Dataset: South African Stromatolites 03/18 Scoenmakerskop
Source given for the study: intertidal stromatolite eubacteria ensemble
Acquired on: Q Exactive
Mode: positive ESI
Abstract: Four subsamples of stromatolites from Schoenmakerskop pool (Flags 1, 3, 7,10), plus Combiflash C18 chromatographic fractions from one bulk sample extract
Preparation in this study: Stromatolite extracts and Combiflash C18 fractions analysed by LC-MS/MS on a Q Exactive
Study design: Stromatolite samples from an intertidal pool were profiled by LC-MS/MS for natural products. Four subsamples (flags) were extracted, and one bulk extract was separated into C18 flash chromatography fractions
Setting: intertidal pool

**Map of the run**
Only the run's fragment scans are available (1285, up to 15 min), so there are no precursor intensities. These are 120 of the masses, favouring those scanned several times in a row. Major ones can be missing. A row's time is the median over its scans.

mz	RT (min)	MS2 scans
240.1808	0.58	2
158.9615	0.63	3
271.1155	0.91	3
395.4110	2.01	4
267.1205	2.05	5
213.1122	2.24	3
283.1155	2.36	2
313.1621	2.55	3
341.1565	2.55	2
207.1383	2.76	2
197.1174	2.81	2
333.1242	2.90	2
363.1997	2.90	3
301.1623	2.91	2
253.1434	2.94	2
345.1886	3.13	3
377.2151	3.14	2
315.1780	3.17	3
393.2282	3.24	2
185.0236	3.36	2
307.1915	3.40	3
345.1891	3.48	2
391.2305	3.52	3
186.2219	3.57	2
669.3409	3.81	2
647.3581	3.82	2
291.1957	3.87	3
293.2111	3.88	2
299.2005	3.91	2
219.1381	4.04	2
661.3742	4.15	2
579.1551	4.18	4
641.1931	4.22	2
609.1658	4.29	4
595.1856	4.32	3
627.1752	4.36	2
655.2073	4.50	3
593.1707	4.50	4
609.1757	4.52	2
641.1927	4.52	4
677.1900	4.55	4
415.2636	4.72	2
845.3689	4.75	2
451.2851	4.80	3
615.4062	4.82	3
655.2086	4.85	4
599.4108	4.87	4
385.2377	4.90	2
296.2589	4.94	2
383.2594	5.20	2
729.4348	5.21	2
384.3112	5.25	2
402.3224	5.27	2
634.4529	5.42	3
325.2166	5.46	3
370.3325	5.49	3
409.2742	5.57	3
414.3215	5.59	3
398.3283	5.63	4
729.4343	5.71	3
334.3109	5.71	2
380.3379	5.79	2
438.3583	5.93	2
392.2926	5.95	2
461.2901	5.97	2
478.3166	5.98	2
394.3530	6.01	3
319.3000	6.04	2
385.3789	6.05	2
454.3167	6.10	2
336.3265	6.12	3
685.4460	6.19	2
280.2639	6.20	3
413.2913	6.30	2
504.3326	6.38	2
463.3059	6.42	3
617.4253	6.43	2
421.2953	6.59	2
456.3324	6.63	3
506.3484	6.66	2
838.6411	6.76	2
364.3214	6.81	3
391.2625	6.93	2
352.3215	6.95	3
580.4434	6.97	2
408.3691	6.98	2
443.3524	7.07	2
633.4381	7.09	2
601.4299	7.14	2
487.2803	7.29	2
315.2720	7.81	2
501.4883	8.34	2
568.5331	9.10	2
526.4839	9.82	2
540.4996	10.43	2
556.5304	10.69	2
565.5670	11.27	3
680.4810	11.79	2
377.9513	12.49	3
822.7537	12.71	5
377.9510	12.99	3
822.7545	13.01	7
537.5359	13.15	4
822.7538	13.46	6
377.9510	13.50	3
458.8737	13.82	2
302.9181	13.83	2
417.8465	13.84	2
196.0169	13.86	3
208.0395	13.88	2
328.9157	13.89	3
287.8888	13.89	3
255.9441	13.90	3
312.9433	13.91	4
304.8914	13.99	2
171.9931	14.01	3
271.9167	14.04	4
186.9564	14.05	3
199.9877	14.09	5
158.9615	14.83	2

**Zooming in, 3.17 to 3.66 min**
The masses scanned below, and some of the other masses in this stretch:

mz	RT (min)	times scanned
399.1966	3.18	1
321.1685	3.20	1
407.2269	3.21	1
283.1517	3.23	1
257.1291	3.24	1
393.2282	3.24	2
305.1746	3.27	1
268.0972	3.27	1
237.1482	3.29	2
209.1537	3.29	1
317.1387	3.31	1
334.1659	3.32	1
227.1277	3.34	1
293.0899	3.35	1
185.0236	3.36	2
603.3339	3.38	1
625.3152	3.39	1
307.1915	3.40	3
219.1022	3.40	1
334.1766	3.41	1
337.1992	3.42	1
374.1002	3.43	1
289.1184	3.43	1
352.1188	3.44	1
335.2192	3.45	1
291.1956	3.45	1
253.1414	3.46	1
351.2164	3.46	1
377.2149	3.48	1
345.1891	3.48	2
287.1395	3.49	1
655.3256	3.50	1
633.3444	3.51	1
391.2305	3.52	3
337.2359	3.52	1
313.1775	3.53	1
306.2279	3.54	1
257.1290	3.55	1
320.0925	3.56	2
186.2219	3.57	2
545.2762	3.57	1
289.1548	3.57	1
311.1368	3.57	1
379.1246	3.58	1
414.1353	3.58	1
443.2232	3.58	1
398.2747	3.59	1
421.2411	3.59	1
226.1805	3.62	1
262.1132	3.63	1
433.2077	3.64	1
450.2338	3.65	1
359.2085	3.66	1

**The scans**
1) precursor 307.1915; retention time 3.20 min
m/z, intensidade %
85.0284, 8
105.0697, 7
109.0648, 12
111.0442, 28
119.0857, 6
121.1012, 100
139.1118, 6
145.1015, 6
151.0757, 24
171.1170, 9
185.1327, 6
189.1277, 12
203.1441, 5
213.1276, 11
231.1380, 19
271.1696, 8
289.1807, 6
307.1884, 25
The ion is C18H27O4+. (p = 0.99).
Fragment ions: 85.0284 = C4H5O2+; 105.0697 = C8H9+; 109.0648 = C7H9O+; 111.0442 = C6H7O2+; 119.0857 = C9H11+; 121.1012 = C9H13+; 139.1118 = C9H15O+; 145.1015 = C11H13+; 151.0757 = C9H11O2+; 171.1170 = C13H15+; 185.1327 = C14H17+; 189.1277 = C13H17O+; 203.1441 = C14H19O+; 213.1276 = C15H17O+; 231.1380 = C15H19O2+ loss of C3H8O2; 271.1696 = C18H23O2+ loss of 2 H2O; 289.1807 = C18H25O3+ loss of H2O; 307.1884 = C18H27O4+ precursor

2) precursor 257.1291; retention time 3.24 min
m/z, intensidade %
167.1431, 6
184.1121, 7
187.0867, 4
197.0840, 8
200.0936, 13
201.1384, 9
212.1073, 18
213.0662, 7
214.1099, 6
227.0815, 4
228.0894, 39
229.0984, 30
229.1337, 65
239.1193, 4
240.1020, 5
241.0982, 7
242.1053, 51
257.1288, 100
The ion is C15H17N2O2+. (p = 1.00).
Fragment ions: 184.1121 = C13H14N+ loss of C2H3NO2; 187.0867 = C11H11N2O+ loss of C4H6O; 197.0840 = C13H11NO+•; 201.1384 = C13H17N2+ loss of C2O2; 212.1073 = C14H14NO+ loss of CH3NO; 213.0662 = C12H9N2O2+ loss of C3H8; 227.0815 = C13H11N2O2+ loss of C2H6; 228.0894 = C13H12N2O2+•; 229.0984 = C13H13N2O2+ loss of C2H4; 229.1337 = C14H17N2O+ loss of CO; 239.1193 = C15H15N2O+ loss of H2O; 240.1020 = C15H14NO2+ loss of NH3; 241.0982 = C14H13N2O2+ loss of CH4; 242.1053 = C14H14N2O2+•; 257.1288 = C15H17N2O2+ precursor

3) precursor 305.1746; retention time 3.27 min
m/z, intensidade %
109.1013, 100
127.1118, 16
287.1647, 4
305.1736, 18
The ion is C18H25O4+. (p = 0.98).
Fragment ions: 109.1013 = C8H13+; 127.1118 = C8H15O+; 305.1736 = C18H25O4+ precursor

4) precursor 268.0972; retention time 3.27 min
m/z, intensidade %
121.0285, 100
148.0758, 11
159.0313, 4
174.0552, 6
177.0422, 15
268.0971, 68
Likely formula C16H13NO3 ([M+H]+, ion C16H14NO3+). (p = 0.99).
Fragment ions: 121.0285 = C7H5O2+; 148.0758 = C9H10NO+; 174.0552 = C10H8NO2+ loss of C6H6O; 177.0422 = C9H7NO3+•; 268.0971 = C16H14NO3+ precursor
Possible structures for C16H13NO3 [M+H]+ (probability): COc1cccc(-c2cc(=O)c3ccccc3o2)c1N: 45%; not listed: 55%

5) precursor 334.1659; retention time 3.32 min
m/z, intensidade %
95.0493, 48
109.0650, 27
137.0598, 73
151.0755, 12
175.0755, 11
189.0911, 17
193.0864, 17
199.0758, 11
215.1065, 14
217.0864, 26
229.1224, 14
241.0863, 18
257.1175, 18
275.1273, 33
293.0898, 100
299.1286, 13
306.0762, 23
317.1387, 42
Tentative composition C18H24NO5+. (p = 0.81).
Fragment ions: 95.0493 = C6H7O+; 109.0650 = C7H9O+; 137.0598 = C8H9O2+; 151.0755 = C9H11O2+; 175.0755 = C11H11O2+; 189.0911 = C12H13O2+; 193.0864 = C11H13O3+; 199.0758 = C13H11O2+; 215.1065 = C14H15O2+; 217.0864 = C13H13O3+; 229.1224 = C15H17O2+; 241.0863 = C15H13O3+; 257.1175 = C16H17O3+ loss of C2H7NO2; 275.1273 = C16H19O4+ loss of C2H5NO; 299.1286 = C18H19O4+ loss of H2O + NH3; 317.1387 = C18H21O5+ loss of NH3

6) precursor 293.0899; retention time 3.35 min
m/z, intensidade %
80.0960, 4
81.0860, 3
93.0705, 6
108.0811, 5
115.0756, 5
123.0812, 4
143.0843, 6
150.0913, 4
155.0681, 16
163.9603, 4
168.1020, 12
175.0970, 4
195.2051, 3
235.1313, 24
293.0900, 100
By mass alone: 123.0812 C8H11O+, 115.0756 C6H11O2+, 108.0811 C7H10N+, 93.0705 C7H9+.

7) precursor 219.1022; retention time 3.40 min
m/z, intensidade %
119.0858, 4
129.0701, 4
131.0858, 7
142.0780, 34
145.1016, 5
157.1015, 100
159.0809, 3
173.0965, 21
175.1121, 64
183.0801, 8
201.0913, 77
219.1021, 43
The ion is C13H15O3+. (p = 1.00).
Fragment ions: 129.0701 = C10H9+ loss of C3H6O3; 131.0858 = C10H11+ loss of C3H4O3; 142.0780 = C11H10+•; 145.1016 = C11H13+ loss of C2H2O3; 157.1015 = C12H13+ loss of CH2O3; 173.0965 = C12H13O+ loss of CH2O2; 175.1121 = C12H15O+ loss of CO2; 183.0801 = C13H11O+ loss of 2 H2O; 201.0913 = C13H13O2+ loss of H2O; 219.1021 = C13H15O3+ precursor

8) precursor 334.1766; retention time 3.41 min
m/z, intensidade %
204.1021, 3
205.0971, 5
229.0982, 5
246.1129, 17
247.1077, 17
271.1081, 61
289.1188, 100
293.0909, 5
Likely formula C17H23N3O4 ([M+H]+, ion C17H24N3O4+). (p = 0.79).
Fragment ions: 205.0971 = C11H13N2O2+; 229.0982 = C13H13N2O2+; 246.1129 = C14H16NO3+ loss of C3H8N2O; 247.1077 = C13H15N2O3+ loss of C4H9NO; 271.1081 = C15H15N2O3+; 289.1188 = C15H17N2O4+ loss of C2H7N

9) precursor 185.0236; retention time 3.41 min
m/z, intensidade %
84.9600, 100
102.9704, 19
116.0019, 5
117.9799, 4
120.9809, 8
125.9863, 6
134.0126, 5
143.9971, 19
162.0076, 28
Reads as calcium adduct ion (CaC5H9N2O3+). (p = 0.93)

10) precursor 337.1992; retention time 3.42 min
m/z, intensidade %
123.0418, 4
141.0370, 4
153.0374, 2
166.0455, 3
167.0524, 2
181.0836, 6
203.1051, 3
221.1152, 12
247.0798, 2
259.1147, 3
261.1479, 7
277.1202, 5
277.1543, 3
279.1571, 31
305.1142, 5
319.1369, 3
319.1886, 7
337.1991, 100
Precursor loses H2O to 319.1886.

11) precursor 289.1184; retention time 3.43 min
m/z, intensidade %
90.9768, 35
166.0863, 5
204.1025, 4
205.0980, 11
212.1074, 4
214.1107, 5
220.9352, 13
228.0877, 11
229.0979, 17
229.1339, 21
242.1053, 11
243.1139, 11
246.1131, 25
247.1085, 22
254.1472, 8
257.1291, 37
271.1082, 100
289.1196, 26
Likely formula C15H16N2O4 ([M+H]+, ion C15H17N2O4+). (p = 0.81).
Fragment ions: 166.0863 = C9H12NO2+; 204.1025 = C12H14NO2+ loss of C3H3NO2; 205.0980 = C11H13N2O2+ loss of C4H4O2; 229.0979 = C13H13N2O2+ loss of C2H4O2; 242.1053 = C14H14N2O2+•; 243.1139 = C14H15N2O2+ loss of CH2O2; 246.1131 = C14H16NO3+ loss of HNCO; 247.1085 = C13H15N2O3+ loss of C2H2O; 271.1082 = C15H15N2O3+ loss of H2O; 289.1196 = C15H17N2O4+ precursor

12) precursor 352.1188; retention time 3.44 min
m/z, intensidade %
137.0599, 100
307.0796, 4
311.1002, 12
Tentative formulas, best first: C20H18NO5+ 0.78.

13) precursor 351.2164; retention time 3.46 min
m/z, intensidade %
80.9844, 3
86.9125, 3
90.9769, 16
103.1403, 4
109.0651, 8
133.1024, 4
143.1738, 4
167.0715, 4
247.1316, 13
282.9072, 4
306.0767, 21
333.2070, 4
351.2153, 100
Precursor loses H2O to 333.2070. By mass alone: 109.0651 C7H9O+.

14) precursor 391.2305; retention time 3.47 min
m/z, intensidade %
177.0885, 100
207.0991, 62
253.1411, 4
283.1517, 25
Level 2: Hexa(methoxymethyl)melamine | C15H30N6O6 | [M+H]+ | COCN(COC)c1nc(N(COC)COC)nc(N(COC)COC)n1.
Fragment ions: 177.0885 = C7H9N6+; 207.0991 = C8H11N6O+; 283.1517 = C13H21N3O4+•

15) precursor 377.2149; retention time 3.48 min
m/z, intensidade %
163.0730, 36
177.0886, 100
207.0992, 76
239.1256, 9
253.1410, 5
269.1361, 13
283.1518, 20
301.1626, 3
[M+H]+ of C14H28N6O6; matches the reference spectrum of COCN(CO)c1nc(N(COC)COC)nc(N(COC)COC)n1.
Fragment ions: 163.0730 = C6H7N6+; 177.0886 = C7H9N6+; 207.0992 = C8H11N6O+; 253.1410 = C9H21N2O6+; 269.1361 = C12H19N3O4+•; 283.1518 = C11H19N6O3+; 301.1626 = C11H21N6O4+ loss of C3H8O2

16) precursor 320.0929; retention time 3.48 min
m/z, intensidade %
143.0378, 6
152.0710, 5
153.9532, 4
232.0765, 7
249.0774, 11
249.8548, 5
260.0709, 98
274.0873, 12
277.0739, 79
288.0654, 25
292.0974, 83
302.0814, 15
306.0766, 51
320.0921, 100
The ion is C19H14NO4+. (p = 1.00).
Fragment ions: 232.0765 = C16H10NO+ loss of C3H4O3; 260.0709 = C17H10NO2+ loss of C2H4O2; 274.0873 = C18H12NO2+ loss of CH2O2; 277.0739 = C17H11NO3+•; 288.0654 = C18H10NO3+ loss of CH4O; 292.0974 = C18H14NO3+ loss of CO; 302.0814 = C19H12NO3+ loss of H2O; 306.0766 = C18H12NO4+ loss of CH2; 320.0921 = C19H14NO4+ precursor

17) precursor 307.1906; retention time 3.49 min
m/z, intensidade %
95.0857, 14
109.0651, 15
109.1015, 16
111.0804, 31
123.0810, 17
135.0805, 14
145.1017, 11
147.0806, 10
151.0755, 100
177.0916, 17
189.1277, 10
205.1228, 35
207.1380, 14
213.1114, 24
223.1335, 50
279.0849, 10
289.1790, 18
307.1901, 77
The ion is C18H27O4+. (p = 0.99).
Fragment ions: 95.0857 = C7H11+; 109.0651 = C7H9O+; 109.1015 = C8H13+; 111.0804 = C7H11O+; 123.0810 = C8H11O+; 135.0805 = C9H11O+; 145.1017 = C11H13+; 147.0806 = C10H11O+; 151.0755 = C9H11O2+; 177.0916 = C11H13O2+; 189.1277 = C13H17O+; 205.1228 = C13H17O2+; 207.1380 = C13H19O2+; 223.1335 = C13H19O3+ loss of C5H8O; 289.1790 = C18H25O3+ loss of H2O; 307.1901 = C18H27O4+ precursor

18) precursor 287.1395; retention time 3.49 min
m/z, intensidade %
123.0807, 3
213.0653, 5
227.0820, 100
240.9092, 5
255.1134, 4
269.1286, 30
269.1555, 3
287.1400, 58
Likely formula C16H18N2O3 ([M+H]+, ion C16H19N2O3+). (p = 0.74).
Fragment ions: 213.0653 = C12H9N2O2+ loss of C4H10O; 227.0820 = C13H11N2O2+ loss of C3H8O; 255.1134 = C15H15N2O2+ loss of CH4O; 269.1286 = C16H17N2O2+ loss of H2O; 287.1400 = C16H19N2O3+ precursor
Possible structures for C16H18N2O3 [M+H]+ (probability): Quinolactacin D1/D2, CC(C)CC1(O)NC(=O)c2c1n(C)c1ccccc1c2=O: 34%; Lansai C, CC(C)C=c1c(=O)n(O)c(=Cc2ccccc2)c(=O)n1C: 9%; Quinolactacin C, CCC(C)C1(O)NC(=O)c2c1n(C)c1ccccc1c2=O: 5%; not listed: 52%

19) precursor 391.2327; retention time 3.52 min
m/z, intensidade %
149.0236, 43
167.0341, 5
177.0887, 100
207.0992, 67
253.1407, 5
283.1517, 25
C15H30N6O6, seen as [M+H]+. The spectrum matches Hexa(methoxymethyl)melamine, COCN(COC)c1nc(N(COC)COC)nc(N(COC)COC)n1 (MSI level 2).
Fragment ions: 177.0887 = C7H9N6+; 207.0992 = C8H11N6O+; 253.1407 = C9H21N2O6+; 283.1517 = C13H21N3O4+•

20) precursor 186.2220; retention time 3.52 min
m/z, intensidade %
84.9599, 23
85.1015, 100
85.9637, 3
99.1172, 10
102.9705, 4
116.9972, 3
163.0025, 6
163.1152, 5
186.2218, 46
The ion is C12H28N+. (p = 0.99). Class: Organonitrogen compounds.
Fragment ions: 85.1015 = C6H13+; 99.1172 = C7H15+ loss of C5H13N; 186.2218 = C12H28N+ precursor

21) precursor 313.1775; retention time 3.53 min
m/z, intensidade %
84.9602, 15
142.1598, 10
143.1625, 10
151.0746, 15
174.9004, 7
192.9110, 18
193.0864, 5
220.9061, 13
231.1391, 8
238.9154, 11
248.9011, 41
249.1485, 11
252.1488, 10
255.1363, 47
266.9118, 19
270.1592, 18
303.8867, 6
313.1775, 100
Tentative composition C18H26NaO3+.

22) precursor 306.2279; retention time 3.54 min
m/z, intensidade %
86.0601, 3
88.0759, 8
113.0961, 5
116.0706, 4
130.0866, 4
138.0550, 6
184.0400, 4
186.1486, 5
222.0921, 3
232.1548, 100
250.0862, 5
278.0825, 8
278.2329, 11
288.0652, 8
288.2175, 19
Likely formula C15H31NO5 ([M+H]+, ion C15H32NO5+). (p = 0.94). Class: Organooxygen compounds.
Fragment ions: 88.0759 = C4H10NO+; 113.0961 = C7H13O+; 138.0550 = C7H8NO2+; 186.1486 = C10H20NO2+; 232.1548 = C11H22NO4+ loss of C4H10O; 278.2329 = C14H32NO4+ loss of CO; 288.2175 = C15H30NO4+ loss of H2O
Possible structures for C15H31NO5 [M+H]+ (probability): CCCCOCC(O)CN(C=O)CC(O)COCCCC (in silico): 16%; not listed: 84%

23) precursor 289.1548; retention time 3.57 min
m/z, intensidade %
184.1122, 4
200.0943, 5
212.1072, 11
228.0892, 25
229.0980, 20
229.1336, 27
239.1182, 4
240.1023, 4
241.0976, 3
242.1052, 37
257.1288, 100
Likely formula C16H20N2O3 ([M+H]+, ion C16H21N2O3+). (p = 0.90).
Fragment ions: 212.1072 = C14H14NO+ loss of C2H7NO2; 228.0892 = C13H12N2O2+•; 229.0980 = C13H13N2O2+ loss of C3H8O; 229.1336 = C14H17N2O+ loss of C2H4O2; 240.1023 = C15H14NO2+; 242.1052 = C14H14N2O2+•; 257.1288 = C15H17N2O2+ loss of CH4O

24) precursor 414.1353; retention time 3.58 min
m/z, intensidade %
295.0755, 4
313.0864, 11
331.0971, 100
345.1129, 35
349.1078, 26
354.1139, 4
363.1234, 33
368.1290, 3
Tentative formulas, best first: C25H20NO5+ 0.56; C22H21FNO6+ 0.17. Under C25H20NO5+: assigned ions: 349.1078 C21H17O5+, 345.1129 C22H17O4+, 331.0971 C21H15O4+, 313.0864 C21H13O3+.

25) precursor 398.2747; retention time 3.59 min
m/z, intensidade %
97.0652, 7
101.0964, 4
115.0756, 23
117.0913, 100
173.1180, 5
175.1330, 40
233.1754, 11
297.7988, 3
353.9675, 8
Likely formula C18H36O8 ([M+NH4]+, ion C18H40NO8+). (p = 0.89).
Fragment ions: 97.0652 = C6H9O+; 101.0964 = C6H13O+; 115.0756 = C6H11O2+; 117.0913 = C6H13O2+; 173.1180 = C9H17O3+; 175.1330 = C9H19O3+; 233.1754 = C12H25O4+

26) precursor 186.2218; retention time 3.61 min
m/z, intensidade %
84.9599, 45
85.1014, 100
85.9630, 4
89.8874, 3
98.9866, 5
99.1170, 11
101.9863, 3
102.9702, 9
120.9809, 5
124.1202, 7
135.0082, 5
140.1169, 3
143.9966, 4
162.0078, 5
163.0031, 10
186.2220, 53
The ion is C12H28N+. (p = 0.99).
Fragment ions: 85.1014 = C6H13+; 99.1170 = C7H15+ loss of C5H13N; 186.2220 = C12H28N+ precursor

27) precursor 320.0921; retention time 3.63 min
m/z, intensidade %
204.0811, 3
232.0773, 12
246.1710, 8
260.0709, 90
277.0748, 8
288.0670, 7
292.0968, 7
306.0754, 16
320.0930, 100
The ion is C19H14NO4+. (p = 1.00).
Fragment ions: 260.0709 = C17H10NO2+ loss of C2H4O2; 288.0670 = C18H10NO3+ loss of CH4O; 292.0968 = C18H14NO3+ loss of CO; 306.0754 = C18H12NO4+ loss of CH2; 320.0930 = C19H14NO4+ precursor

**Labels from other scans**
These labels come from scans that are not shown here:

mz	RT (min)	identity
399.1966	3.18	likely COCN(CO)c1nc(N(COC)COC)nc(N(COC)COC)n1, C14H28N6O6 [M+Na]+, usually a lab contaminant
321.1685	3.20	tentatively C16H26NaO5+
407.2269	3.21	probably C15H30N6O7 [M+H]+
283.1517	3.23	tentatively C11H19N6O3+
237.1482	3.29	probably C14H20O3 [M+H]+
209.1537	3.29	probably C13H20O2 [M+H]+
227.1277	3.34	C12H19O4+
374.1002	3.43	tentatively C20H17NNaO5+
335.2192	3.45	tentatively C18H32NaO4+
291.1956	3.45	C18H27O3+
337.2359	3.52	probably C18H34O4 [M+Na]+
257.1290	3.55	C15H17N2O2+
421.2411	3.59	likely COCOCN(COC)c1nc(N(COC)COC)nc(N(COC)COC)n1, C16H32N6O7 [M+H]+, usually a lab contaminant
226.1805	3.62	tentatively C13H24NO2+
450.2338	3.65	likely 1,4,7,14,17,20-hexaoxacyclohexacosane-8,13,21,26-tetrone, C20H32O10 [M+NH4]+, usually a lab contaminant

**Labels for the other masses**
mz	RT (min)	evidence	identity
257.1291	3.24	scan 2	C15H17N2O2+
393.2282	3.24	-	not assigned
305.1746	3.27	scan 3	C18H25O4+
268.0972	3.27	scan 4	probably C16H13NO3 [M+H]+
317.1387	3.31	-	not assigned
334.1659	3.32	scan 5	tentatively C18H24NO5+
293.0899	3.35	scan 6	not assigned
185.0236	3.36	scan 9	probably a calcium adduct ion
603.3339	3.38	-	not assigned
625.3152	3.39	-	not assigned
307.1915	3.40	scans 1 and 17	C18H27O4+
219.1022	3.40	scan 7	C13H15O3+
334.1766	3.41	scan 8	probably C17H23N3O4 [M+H]+
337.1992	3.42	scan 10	not assigned
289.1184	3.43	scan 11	probably C15H16N2O4 [M+H]+
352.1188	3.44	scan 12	not assigned
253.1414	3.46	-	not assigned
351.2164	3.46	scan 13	not assigned
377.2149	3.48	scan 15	putatively COCN(CO)c1nc(N(COC)COC)nc(N(COC)COC)n1, C14H28N6O6 [M+H]+, usually a lab contaminant
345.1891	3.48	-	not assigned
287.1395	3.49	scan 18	probably C16H18N2O3 [M+H]+
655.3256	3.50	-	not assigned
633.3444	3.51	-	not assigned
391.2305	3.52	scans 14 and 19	putatively Hexa(methoxymethyl)melamine, C15H30N6O6 [M+H]+, usually a lab contaminant
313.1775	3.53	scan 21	tentatively C18H26NaO3+
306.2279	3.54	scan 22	probably C15H31NO5 [M+H]+
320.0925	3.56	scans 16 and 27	C19H14NO4+
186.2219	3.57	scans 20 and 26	C12H28N+
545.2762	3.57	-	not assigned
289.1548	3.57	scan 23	probably C16H20N2O3 [M+H]+
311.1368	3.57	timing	probably [M+Na]+ of the molecule that gives 289.1548 (C16H20N2O3)
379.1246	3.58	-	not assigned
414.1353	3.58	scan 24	not assigned
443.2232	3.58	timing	probably [M+Na]+ of the molecule that gives 421.2411 (likely COCOCN(COC)c1nc(N(COC)COC)nc(N(COC)COC)n1), usually a lab contaminant
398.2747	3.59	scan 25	probably C18H36O8 [M+NH4]+
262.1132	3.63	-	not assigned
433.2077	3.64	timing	probably [M+H]+ of the molecule that gives 450.2338 (C20H32O10), usually a lab contaminant
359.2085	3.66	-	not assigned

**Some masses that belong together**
- At 3.57 min, 2 masses probably come from one molecule, C16H20N2O3: 289.1548 [M+H]+ and 311.1368 [M+Na]+.
- At 3.59 min, 2 masses probably come from one molecule, likely COCOCN(COC)c1nc(N(COC)COC)nc(N(COC)COC)n1 (C16H32N6O7), usually a lab contaminant: 421.2411 [M+H]+ and 443.2232 [M+Na]+.
- At 3.65 min, 2 masses probably come from one molecule, likely 1,4,7,14,17,20-hexaoxacyclohexacosane-8,13,21,26-tetrone (C20H32O10), usually a lab contaminant: 450.2338 [M+NH4]+ and 433.2077 [M+H]+.